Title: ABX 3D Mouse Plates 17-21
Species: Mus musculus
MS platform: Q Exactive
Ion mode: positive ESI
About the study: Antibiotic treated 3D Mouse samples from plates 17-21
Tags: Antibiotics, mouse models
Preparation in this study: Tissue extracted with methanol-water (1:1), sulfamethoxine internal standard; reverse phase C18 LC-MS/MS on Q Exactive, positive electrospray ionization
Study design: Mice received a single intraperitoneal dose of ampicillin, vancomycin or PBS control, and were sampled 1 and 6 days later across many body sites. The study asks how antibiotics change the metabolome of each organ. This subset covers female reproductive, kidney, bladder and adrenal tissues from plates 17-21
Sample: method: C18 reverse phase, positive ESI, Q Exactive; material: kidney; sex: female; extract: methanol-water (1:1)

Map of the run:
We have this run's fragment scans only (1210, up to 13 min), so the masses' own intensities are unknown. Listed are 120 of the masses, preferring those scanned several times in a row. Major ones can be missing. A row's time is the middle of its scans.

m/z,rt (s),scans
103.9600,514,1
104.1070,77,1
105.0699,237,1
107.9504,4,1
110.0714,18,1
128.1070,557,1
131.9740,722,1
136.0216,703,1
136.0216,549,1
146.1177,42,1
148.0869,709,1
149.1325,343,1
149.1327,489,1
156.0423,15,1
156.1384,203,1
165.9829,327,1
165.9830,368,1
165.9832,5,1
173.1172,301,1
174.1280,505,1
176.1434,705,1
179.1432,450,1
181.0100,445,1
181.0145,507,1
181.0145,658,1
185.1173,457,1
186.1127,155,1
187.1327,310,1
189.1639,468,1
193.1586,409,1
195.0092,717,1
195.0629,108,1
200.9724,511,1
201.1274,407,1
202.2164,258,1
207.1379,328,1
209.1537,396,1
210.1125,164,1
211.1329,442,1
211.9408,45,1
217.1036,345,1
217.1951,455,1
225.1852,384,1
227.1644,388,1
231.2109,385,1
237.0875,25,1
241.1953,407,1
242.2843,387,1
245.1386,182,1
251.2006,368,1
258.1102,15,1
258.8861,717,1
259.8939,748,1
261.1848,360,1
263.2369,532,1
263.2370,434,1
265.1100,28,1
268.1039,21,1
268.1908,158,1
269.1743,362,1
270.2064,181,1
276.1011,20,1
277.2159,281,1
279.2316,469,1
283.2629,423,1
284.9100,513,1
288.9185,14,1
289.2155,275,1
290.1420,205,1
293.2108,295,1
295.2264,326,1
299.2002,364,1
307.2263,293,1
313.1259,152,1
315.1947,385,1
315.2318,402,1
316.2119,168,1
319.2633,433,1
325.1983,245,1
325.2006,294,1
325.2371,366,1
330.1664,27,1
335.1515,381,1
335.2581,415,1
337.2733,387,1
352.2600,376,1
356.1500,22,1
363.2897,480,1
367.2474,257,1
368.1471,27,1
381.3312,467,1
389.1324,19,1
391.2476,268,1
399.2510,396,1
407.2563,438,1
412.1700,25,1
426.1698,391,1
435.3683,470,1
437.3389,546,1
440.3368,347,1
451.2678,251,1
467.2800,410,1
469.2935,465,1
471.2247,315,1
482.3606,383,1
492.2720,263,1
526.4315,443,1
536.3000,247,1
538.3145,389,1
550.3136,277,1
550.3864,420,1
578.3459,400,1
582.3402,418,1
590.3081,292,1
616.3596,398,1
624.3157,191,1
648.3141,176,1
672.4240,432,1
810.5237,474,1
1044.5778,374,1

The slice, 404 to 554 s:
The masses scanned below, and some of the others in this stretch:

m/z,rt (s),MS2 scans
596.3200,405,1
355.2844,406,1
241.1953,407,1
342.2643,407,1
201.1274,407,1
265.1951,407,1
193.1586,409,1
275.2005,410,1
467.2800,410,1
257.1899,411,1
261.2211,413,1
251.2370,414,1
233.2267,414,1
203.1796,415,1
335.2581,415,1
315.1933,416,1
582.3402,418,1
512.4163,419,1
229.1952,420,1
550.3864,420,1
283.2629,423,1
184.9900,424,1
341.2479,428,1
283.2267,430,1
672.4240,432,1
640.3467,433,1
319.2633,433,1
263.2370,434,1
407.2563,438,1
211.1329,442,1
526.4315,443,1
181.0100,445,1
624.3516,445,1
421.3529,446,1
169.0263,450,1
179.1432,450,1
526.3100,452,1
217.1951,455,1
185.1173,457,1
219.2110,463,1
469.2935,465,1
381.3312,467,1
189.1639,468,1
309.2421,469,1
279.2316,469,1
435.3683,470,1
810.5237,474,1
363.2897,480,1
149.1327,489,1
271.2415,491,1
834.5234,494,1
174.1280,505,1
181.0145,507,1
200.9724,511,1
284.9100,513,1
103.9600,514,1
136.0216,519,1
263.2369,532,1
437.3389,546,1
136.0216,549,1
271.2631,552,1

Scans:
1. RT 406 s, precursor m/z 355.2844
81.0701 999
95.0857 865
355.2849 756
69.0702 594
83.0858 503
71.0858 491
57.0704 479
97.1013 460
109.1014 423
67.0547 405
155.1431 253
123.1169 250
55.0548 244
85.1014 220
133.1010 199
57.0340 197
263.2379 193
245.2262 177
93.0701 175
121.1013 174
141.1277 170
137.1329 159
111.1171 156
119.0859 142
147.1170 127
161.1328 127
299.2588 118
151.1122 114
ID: Ion C21H39O4+, likely [M+H]+ of C21H38O4; structure open. Likely class: Fatty Acyls.
Annotated peaks: 355.2849 = precursor; 299.2588 = C18H35O3+ (loss of C3H4O); 263.2379 = C18H31O+ (loss of C3H8O3); 245.2262 = C18H29+; 161.1328 = C12H17+; 155.1431 = C10H19O+; 151.1122 = C10H15O+; 147.1170 = C11H15+; 141.1277 = C9H17O+; 137.1329 = C10H17+; 133.1010 = C10H13+; 123.1169 = C9H15+; 121.1013 = C9H13+; 119.0859 = C9H11+; 111.1171 = C8H15+; 109.1014 = C8H13+; 97.1013 = C7H13+; 95.0857 = C7H11+; 93.0701 = C7H9+; 85.1014 = C6H13+; 83.0858 = C6H11+; 81.0701 = C6H9+; 71.0858 = C5H11+; 69.0702 = C5H9+; 67.0547 = C5H7+; 57.0704 = C4H9+; 57.0340 = C3H5O+; 55.0548 = C4H7+

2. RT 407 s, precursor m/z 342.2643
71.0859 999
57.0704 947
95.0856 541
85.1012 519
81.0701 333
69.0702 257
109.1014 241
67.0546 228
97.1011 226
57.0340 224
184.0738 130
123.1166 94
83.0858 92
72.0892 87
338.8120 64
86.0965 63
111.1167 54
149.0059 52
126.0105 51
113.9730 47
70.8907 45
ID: Best ion formula, uncertain: C19H36NO4+. Another ion of the same compound would help confirm this.
Annotated peaks: 123.1166 = C9H15+; 111.1167 = C8H15+; 109.1014 = C8H13+; 97.1011 = C7H13+; 95.0856 = C7H11+; 85.1012 = C6H13+; 83.0858 = C6H11+; 81.0701 = C6H9+; 71.0859 = C5H11+; 69.0702 = C5H9+; 67.0546 = C5H7+; 57.0704 = C4H9+; 57.0340 = C3H5O+

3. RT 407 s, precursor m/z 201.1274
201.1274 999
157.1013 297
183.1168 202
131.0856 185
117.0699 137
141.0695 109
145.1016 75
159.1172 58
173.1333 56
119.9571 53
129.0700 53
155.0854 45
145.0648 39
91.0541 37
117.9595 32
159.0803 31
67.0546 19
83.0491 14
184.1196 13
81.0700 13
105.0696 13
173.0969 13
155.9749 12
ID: Composition C14H17O+; not identified further.
Annotated peaks: 201.1274 = precursor; 183.1168 = C14H15+ (loss of H2O); 173.1333 = C13H17+ (loss of CO); 173.0969 = C12H13O+ (loss of C2H4); 159.1172 = C12H15+ (loss of C2H2O); 159.0803 = C11H11O+ (loss of C3H6); 157.1013 = C12H13+ (loss of C2H4O); 155.0854 = C12H11+ (loss of C2H6O); 145.1016 = C11H13+ (loss of C3H4O); 145.0648 = C10H9O+ (loss of C4H8); 141.0695 = C11H9+ (loss of C3H8O); 131.0856 = C10H11+ (loss of C4H6O); 129.0700 = C10H9+ (loss of C4H8O); 117.0699 = C9H9+ (loss of C5H8O); 105.0696 = C8H9+ (loss of C6H8O); 91.0541 = C7H7+; 83.0491 = C5H7O+; 81.0700 = C6H9+; 67.0546 = C5H7+

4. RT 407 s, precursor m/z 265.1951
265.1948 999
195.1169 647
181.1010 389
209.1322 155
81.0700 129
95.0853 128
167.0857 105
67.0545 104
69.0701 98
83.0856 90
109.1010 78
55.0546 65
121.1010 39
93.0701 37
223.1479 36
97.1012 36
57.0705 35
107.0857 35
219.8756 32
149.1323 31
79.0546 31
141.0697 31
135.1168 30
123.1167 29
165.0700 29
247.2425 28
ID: Composition C20H25+; not identified further.
Annotated peaks: 265.1948 = precursor; 223.1479 = C17H19+ (loss of C3H6); 209.1322 = C16H17+ (loss of C4H8); 195.1169 = C15H15+ (loss of C5H10); 181.1010 = C14H13+ (loss of C6H12); 167.0857 = C13H11+ (loss of C7H14); 165.0700 = C13H9+; 149.1323 = C11H17+; 141.0697 = C11H9+; 135.1168 = C10H15+; 123.1167 = C9H15+; 121.1010 = C9H13+; 109.1010 = C8H13+; 107.0857 = C8H11+; 97.1012 = C7H13+; 95.0853 = C7H11+; 93.0701 = C7H9+; 83.0856 = C6H11+; 81.0700 = C6H9+; 79.0546 = C6H7+; 69.0701 = C5H9+; 67.0545 = C5H7+; 57.0705 = C4H9+; 55.0546 = C4H7+

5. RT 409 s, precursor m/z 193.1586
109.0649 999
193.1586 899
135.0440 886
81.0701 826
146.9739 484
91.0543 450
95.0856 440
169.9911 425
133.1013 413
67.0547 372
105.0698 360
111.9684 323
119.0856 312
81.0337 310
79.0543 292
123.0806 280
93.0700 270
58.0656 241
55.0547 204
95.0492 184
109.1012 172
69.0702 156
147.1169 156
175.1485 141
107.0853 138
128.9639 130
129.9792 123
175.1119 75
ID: Composition C13H21O+; not identified further.
Annotated peaks: 193.1586 = precursor; 175.1485 = C13H19+ (loss of H2O); 147.1169 = C11H15+ (loss of C2H6O); 133.1013 = C10H13+ (loss of C3H8O); 123.0806 = C8H11O+ (loss of C5H10); 119.0856 = C9H11+ (loss of C4H10O); 109.1012 = C8H13+ (loss of C5H8O); 109.0649 = C7H9O+ (loss of C6H12); 107.0853 = C8H11+ (loss of C5H10O); 105.0698 = C8H9+ (loss of C5H12O); 95.0856 = C7H11+ (loss of C6H10O); 95.0492 = C6H7O+ (loss of C7H14); 93.0700 = C7H9+; 91.0543 = C7H7+; 81.0701 = C6H9+; 81.0337 = C5H5O+; 79.0543 = C6H7+; 69.0702 = C5H9+; 67.0547 = C5H7+; 55.0547 = C4H7+

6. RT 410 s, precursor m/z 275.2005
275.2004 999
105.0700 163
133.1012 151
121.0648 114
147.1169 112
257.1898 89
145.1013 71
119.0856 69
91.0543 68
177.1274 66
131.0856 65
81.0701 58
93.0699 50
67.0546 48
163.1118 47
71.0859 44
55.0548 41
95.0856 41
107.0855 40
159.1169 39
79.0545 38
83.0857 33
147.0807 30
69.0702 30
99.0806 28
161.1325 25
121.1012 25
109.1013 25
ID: Composition C18H27O2+; not identified further. Likely class: Fatty Acyls.
Annotated peaks: 275.2004 = precursor; 257.1898 = C18H25O+ (loss of H2O); 177.1274 = C12H17O+ (loss of C6H10O); 163.1118 = C11H15O+; 161.1325 = C12H17+; 159.1169 = C12H15+; 147.1169 = C11H15+; 147.0807 = C10H11O+; 145.1013 = C11H13+; 133.1012 = C10H13+; 131.0856 = C10H11+; 121.1012 = C9H13+; 121.0648 = C8H9O+; 119.0856 = C9H11+; 109.1013 = C8H13+; 107.0855 = C8H11+; 105.0700 = C8H9+; 99.0806 = C6H11O+; 95.0856 = C7H11+; 93.0699 = C7H9+; 91.0543 = C7H7+; 83.0857 = C6H11+; 81.0701 = C6H9+; 79.0545 = C6H7+; 71.0859 = C5H11+; 69.0702 = C5H9+; 67.0546 = C5H7+; 55.0548 = C4H7+

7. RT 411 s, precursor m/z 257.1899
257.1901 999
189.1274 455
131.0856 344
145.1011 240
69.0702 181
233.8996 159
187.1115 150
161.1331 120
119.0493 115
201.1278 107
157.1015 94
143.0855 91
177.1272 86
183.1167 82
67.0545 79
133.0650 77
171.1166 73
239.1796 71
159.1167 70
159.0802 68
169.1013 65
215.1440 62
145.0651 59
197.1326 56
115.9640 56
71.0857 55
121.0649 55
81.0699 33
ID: Composition C18H25O+; not identified further.
Annotated peaks: 257.1901 = precursor; 239.1796 = C18H23+ (loss of H2O); 215.1440 = C15H19O+ (loss of C3H6); 201.1278 = C14H17O+ (loss of C4H8); 197.1326 = C15H17+ (loss of C3H8O); 189.1274 = C13H17O+ (loss of C5H8); 187.1115 = C13H15O+ (loss of C5H10); 183.1167 = C14H15+ (loss of C4H10O); 177.1272 = C12H17O+ (loss of C6H8); 171.1166 = C13H15+ (loss of C5H10O); 169.1013 = C13H13+ (loss of C5H12O); 161.1331 = C12H17+ (loss of C6H8O); 159.1167 = C12H15+ (loss of C6H10O); 159.0802 = C11H11O+ (loss of C7H14); 157.1015 = C12H13+; 145.1011 = C11H13+; 145.0651 = C10H9O+; 143.0855 = C11H11+; 133.0650 = C9H9O+; 131.0856 = C10H11+; 121.0649 = C8H9O+; 119.0493 = C8H7O+; 81.0699 = C6H9+; 71.0857 = C5H11+; 69.0702 = C5H9+; 67.0545 = C5H7+

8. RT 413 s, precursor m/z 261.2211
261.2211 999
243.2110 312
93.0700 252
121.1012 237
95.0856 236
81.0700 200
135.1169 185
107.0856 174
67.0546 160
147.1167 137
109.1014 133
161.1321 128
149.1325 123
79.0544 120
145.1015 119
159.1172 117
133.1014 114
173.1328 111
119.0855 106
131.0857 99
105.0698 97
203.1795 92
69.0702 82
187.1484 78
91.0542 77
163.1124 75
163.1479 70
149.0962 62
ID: Composition C18H29O+; not identified further. Likely class: Fatty Acyls.
Annotated peaks: 261.2211 = precursor; 243.2110 = C18H27+ (loss of H2O); 203.1795 = C15H23+ (loss of C3H6O); 187.1484 = C14H19+ (loss of C4H10O); 173.1328 = C13H17+ (loss of C5H12O); 163.1479 = C12H19+ (loss of C6H10O); 163.1124 = C11H15O+ (loss of C7H14); 161.1321 = C12H17+; 159.1172 = C12H15+; 149.1325 = C11H17+; 149.0962 = C10H13O+; 147.1167 = C11H15+; 145.1015 = C11H13+; 135.1169 = C10H15+; 133.1014 = C10H13+; 131.0857 = C10H11+; 121.1012 = C9H13+; 119.0855 = C9H11+; 109.1014 = C8H13+; 107.0856 = C8H11+; 105.0698 = C8H9+; 95.0856 = C7H11+; 93.0700 = C7H9+; 91.0542 = C7H7+; 81.0700 = C6H9+; 79.0544 = C6H7+; 69.0702 = C5H9+; 67.0546 = C5H7+

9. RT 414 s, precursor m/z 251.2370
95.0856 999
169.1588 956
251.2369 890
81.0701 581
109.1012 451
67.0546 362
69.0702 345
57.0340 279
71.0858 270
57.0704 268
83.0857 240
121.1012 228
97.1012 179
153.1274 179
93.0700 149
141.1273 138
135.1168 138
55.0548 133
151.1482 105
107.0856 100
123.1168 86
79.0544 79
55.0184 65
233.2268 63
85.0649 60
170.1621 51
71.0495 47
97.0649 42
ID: Composition C17H31O+; not identified further. Likely class: Organooxygen compounds.
Annotated peaks: 251.2369 = precursor; 233.2268 = C17H29+ (loss of H2O); 169.1588 = C11H21O+ (loss of C6H10); 153.1274 = C10H17O+ (loss of C7H14); 151.1482 = C11H19+; 141.1273 = C9H17O+; 135.1168 = C10H15+; 123.1168 = C9H15+; 121.1012 = C9H13+; 109.1012 = C8H13+; 107.0856 = C8H11+; 97.1012 = C7H13+; 97.0649 = C6H9O+; 95.0856 = C7H11+; 93.0700 = C7H9+; 85.0649 = C5H9O+; 83.0857 = C6H11+; 81.0701 = C6H9+; 79.0544 = C6H7+; 71.0858 = C5H11+; 71.0495 = C4H7O+; 69.0702 = C5H9+; 67.0546 = C5H7+; 57.0704 = C4H9+; 57.0340 = C3H5O+; 55.0548 = C4H7+; 55.0184 = C3H3O+

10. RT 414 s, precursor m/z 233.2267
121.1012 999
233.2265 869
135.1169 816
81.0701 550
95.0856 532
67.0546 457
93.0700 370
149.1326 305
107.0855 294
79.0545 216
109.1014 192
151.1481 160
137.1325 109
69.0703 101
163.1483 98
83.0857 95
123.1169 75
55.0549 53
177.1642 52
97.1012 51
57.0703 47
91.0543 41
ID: Composition C17H29+; not identified further.
Annotated peaks: 233.2265 = precursor; 177.1642 = C13H21+ (loss of C4H8); 163.1483 = C12H19+ (loss of C5H10); 151.1481 = C11H19+ (loss of C6H10); 149.1326 = C11H17+ (loss of C6H12); 137.1325 = C10H17+ (loss of C7H12); 135.1169 = C10H15+ (loss of C7H14); 123.1169 = C9H15+; 121.1012 = C9H13+; 109.1014 = C8H13+; 107.0855 = C8H11+; 97.1012 = C7H13+; 95.0856 = C7H11+; 93.0700 = C7H9+; 91.0543 = C7H7+; 83.0857 = C6H11+; 81.0701 = C6H9+; 79.0545 = C6H7+; 69.0703 = C5H9+; 67.0546 = C5H7+; 57.0703 = C4H9+; 55.0549 = C4H7+

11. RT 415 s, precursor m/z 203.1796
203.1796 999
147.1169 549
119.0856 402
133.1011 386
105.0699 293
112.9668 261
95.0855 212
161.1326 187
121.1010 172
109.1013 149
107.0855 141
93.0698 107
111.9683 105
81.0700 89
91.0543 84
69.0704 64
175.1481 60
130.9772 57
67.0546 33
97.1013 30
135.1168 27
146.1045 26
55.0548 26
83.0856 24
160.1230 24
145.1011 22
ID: Composition C15H23+; not identified further.
Annotated peaks: 203.1796 = precursor; 175.1481 = C13H19+ (loss of C2H4); 161.1326 = C12H17+ (loss of C3H6); 147.1169 = C11H15+ (loss of C4H8); 145.1011 = C11H13+ (loss of C4H10); 135.1168 = C10H15+ (loss of C5H8); 133.1011 = C10H13+ (loss of C5H10); 121.1010 = C9H13+ (loss of C6H10); 119.0856 = C9H11+ (loss of C6H12); 109.1013 = C8H13+ (loss of C7H10); 107.0855 = C8H11+ (loss of C7H12); 105.0699 = C8H9+ (loss of C7H14); 97.1013 = C7H13+; 95.0855 = C7H11+; 93.0698 = C7H9+; 91.0543 = C7H7+; 83.0856 = C6H11+; 81.0700 = C6H9+; 69.0704 = C5H9+; 67.0546 = C5H7+; 55.0548 = C4H7+

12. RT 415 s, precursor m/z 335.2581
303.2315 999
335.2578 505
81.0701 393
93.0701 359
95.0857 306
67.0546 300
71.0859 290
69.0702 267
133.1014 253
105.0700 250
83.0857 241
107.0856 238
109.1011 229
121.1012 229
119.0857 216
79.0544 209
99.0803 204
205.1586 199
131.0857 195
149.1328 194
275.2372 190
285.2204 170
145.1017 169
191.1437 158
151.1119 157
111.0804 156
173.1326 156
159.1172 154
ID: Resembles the [M+H]+ spectrum of FA 20:4 (m/z 305.2475); the precursor differs by +CH2O. Ion C21H35O3+, neutral C21H34O3. The formula is firmer than the structure.
Annotated peaks: 335.2578 = precursor; 275.2372 = C19H31O+ (loss of C2H4O2); 205.1586 = C14H21O+; 191.1437 = C13H19O+; 173.1326 = C13H17+; 151.1119 = C10H15O+; 149.1328 = C11H17+; 145.1017 = C11H13+; 133.1014 = C10H13+; 131.0857 = C10H11+; 121.1012 = C9H13+; 119.0857 = C9H11+; 111.0804 = C7H11O+; 109.1011 = C8H13+; 107.0856 = C8H11+; 105.0700 = C8H9+; 99.0803 = C6H11O+; 95.0857 = C7H11+; 93.0701 = C7H9+; 83.0857 = C6H11+; 81.0701 = C6H9+; 79.0544 = C6H7+; 71.0859 = C5H11+; 69.0702 = C5H9+; 67.0546 = C5H7+

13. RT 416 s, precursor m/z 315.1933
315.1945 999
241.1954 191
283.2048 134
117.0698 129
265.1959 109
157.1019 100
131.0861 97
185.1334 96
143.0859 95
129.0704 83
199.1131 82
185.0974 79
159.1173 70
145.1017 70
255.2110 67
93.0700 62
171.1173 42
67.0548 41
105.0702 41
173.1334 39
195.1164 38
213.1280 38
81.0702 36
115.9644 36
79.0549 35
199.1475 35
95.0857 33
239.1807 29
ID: Composition C18H28NaO3+; not identified further. Another ion of the same compound would help confirm this.
Annotated peaks: 315.1945 = precursor; 241.1954 = C18H25+; 213.1280 = C15H17O+; 199.1475 = C15H19+; 195.1164 = C15H15+; 185.1334 = C14H17+; 173.1334 = C13H17+; 171.1173 = C13H15+; 159.1173 = C12H15+; 157.1019 = C12H13+; 145.1017 = C11H13+; 143.0859 = C11H11+; 131.0861 = C10H11+; 129.0704 = C10H9+; 117.0698 = C9H9+; 105.0702 = C8H9+; 95.0857 = C7H11+; 93.0700 = C7H9+; 81.0702 = C6H9+; 79.0549 = C6H7+; 67.0548 = C5H7+

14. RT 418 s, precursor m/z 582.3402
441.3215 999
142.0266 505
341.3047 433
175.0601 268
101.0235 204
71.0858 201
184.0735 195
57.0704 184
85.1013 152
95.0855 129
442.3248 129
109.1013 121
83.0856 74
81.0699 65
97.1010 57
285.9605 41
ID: Composition C27H53NO10P+; not identified further. Likely class: Glycerophospholipids.
Annotated peaks: 441.3215 = C25H45O6+; 341.3047 = C21H41O3+; 184.0735 = C5H15NO4P+; 175.0601 = C7H11O5+; 142.0266 = C2H9NO4P+; 109.1013 = C8H13+; 101.0235 = C4H5O3+; 97.1010 = C7H13+; 95.0855 = C7H11+; 85.1013 = C6H13+; 83.0856 = C6H11+; 81.0699 = C6H9+; 71.0858 = C5H11+; 57.0704 = C4H9+

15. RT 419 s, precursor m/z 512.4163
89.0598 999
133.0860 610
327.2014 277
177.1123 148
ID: Ion C26H58NO8+, likely [M+NH4]+ of C26H54O8; structure open.
Annotated peaks: 327.2014 = C14H31O8+; 177.1123 = C8H17O4+; 133.0860 = C6H13O3+; 89.0598 = C4H9O2+

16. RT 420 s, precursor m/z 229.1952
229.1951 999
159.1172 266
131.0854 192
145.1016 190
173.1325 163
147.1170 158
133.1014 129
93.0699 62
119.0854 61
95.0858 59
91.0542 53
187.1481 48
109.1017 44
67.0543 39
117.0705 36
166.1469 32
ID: Composition C17H25+; not identified further.
Annotated peaks: 229.1951 = precursor; 187.1481 = C14H19+ (loss of C3H6); 173.1325 = C13H17+ (loss of C4H8); 159.1172 = C12H15+ (loss of C5H10); 147.1170 = C11H15+ (loss of C6H10); 145.1016 = C11H13+ (loss of C6H12); 133.1014 = C10H13+ (loss of C7H12); 131.0854 = C10H11+ (loss of C7H14); 119.0854 = C9H11+; 117.0705 = C9H9+; 109.1017 = C8H13+; 95.0858 = C7H11+; 93.0699 = C7H9+; 91.0542 = C7H7+; 67.0543 = C5H7+

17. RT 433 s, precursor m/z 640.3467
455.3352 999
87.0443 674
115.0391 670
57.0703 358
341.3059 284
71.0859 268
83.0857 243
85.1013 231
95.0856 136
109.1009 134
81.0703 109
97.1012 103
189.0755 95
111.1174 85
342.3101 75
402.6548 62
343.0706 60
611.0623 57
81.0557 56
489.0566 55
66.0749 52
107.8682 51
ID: Composition C29H55NO12P+; not identified further. Likely class: Glycerophospholipids.
Annotated peaks: 455.3352 = C26H47O6+; 341.3059 = C21H41O3+; 189.0755 = C8H13O5+; 115.0391 = C5H7O3+; 111.1174 = C8H15+; 109.1009 = C8H13+; 97.1012 = C7H13+; 95.0856 = C7H11+; 87.0443 = C4H7O2+; 85.1013 = C6H13+; 83.0857 = C6H11+; 81.0703 = C6H9+; 71.0859 = C5H11+; 57.0703 = C4H9+

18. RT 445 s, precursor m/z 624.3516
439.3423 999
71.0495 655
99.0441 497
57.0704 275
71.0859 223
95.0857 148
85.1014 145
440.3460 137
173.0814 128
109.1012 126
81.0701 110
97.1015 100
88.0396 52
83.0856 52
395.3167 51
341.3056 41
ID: Composition C29H55NO11P+; not identified further. Likely class: Glycerophospholipids.
Annotated peaks: 439.3423 = C26H47O5+; 395.3167 = C24H43O4+; 341.3056 = C21H41O3+; 173.0814 = C8H13O4+; 109.1012 = C8H13+; 99.0441 = C5H7O2+; 97.1015 = C7H13+; 95.0857 = C7H11+; 88.0396 = C3H6NO2+; 85.1014 = C6H13+; 83.0856 = C6H11+; 81.0701 = C6H9+; 71.0859 = C5H11+; 71.0495 = C4H7O+; 57.0704 = C4H9+

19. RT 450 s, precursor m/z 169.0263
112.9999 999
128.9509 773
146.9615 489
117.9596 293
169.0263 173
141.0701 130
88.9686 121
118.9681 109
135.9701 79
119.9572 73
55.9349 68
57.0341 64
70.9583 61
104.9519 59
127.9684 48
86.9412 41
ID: Best ion formula, uncertain: C4H10O5P+. The call may need more than this one scan. Some main peaks are unassigned, so the spectrum may be mixed.

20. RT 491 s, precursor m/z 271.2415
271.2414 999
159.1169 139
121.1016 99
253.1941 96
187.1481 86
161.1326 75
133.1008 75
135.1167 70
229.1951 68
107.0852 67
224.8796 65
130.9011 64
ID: Composition C20H31+; not identified further.
Annotated peaks: 271.2414 = precursor; 229.1951 = C17H25+ (loss of C3H6); 187.1481 = C14H19+ (loss of C6H12); 161.1326 = C12H17+; 159.1169 = C12H15+; 135.1167 = C10H15+; 133.1008 = C10H13+; 121.1016 = C9H13+; 107.0852 = C8H11+

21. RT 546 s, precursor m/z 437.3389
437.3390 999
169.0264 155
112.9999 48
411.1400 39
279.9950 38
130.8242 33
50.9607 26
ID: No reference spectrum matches. Ranked ion formulas (unconfirmed): C23H50O5P+ 0.12.

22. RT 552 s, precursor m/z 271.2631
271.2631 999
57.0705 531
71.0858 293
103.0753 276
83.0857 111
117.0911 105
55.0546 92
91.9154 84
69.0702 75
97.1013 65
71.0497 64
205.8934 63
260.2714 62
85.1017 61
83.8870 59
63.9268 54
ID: Ion C17H35O2+, likely [M+H]+ of C17H34O2; structure open. Likely class: Fatty Acyls.
Annotated peaks: 271.2631 = precursor; 117.0911 = C6H13O2+; 103.0753 = C5H11O2+; 97.1013 = C7H13+; 85.1017 = C6H13+; 83.0857 = C6H11+; 71.0858 = C5H11+; 71.0497 = C4H7O+; 69.0702 = C5H9+; 57.0705 = C4H9+; 55.0546 = C4H7+

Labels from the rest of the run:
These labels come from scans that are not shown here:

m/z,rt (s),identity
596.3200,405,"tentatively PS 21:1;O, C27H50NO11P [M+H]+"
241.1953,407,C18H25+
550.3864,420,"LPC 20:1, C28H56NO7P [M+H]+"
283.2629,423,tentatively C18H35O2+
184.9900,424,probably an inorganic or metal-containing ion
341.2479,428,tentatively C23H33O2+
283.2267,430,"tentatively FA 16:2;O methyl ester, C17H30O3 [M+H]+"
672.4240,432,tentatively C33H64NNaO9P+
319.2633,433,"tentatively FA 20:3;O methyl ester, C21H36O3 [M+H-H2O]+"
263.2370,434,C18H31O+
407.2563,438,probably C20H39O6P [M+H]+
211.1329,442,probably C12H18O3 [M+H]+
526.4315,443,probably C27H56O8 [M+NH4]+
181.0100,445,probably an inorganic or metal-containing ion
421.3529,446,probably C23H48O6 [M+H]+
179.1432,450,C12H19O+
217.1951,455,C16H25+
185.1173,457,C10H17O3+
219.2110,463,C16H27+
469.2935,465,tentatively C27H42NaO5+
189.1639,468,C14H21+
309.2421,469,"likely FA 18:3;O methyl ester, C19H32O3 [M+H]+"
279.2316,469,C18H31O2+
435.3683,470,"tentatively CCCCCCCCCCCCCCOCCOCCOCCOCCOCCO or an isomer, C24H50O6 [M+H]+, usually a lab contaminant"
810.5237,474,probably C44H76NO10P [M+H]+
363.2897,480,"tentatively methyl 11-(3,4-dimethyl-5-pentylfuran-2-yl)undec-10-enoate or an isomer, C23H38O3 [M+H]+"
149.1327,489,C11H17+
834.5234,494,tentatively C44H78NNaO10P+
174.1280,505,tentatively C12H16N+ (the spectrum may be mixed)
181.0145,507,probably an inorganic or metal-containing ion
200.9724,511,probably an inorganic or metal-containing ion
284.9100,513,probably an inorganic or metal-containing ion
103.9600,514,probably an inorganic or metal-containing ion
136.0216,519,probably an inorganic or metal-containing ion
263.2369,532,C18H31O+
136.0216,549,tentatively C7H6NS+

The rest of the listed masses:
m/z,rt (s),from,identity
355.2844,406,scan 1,probably C21H38O4 [M+H]+
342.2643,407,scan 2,tentatively C19H36NO4+
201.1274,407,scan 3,C14H17O+
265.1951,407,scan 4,C20H25+
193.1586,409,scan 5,C13H21O+
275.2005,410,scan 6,C18H27O2+
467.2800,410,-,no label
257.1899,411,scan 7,C18H25O+
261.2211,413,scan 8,C18H29O+
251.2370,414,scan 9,C17H31O+
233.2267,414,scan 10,C17H29+
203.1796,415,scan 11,C15H23+
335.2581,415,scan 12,probably C21H34O3 [M+H]+
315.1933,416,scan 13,probably C18H28NaO3+
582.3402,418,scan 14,C27H53NO10P+
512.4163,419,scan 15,"probably C26H54O8 [M+NH4]+, in a PEG-type series, so probably a contaminant"
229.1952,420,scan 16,C17H25+
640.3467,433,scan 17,C29H55NO12P+
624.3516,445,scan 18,C29H55NO11P+
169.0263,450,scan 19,tentatively C4H10O5P+ (the spectrum may be mixed)
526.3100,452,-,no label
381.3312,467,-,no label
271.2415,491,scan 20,C20H31+
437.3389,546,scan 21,no label
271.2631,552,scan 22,probably C17H34O2 [M+H]+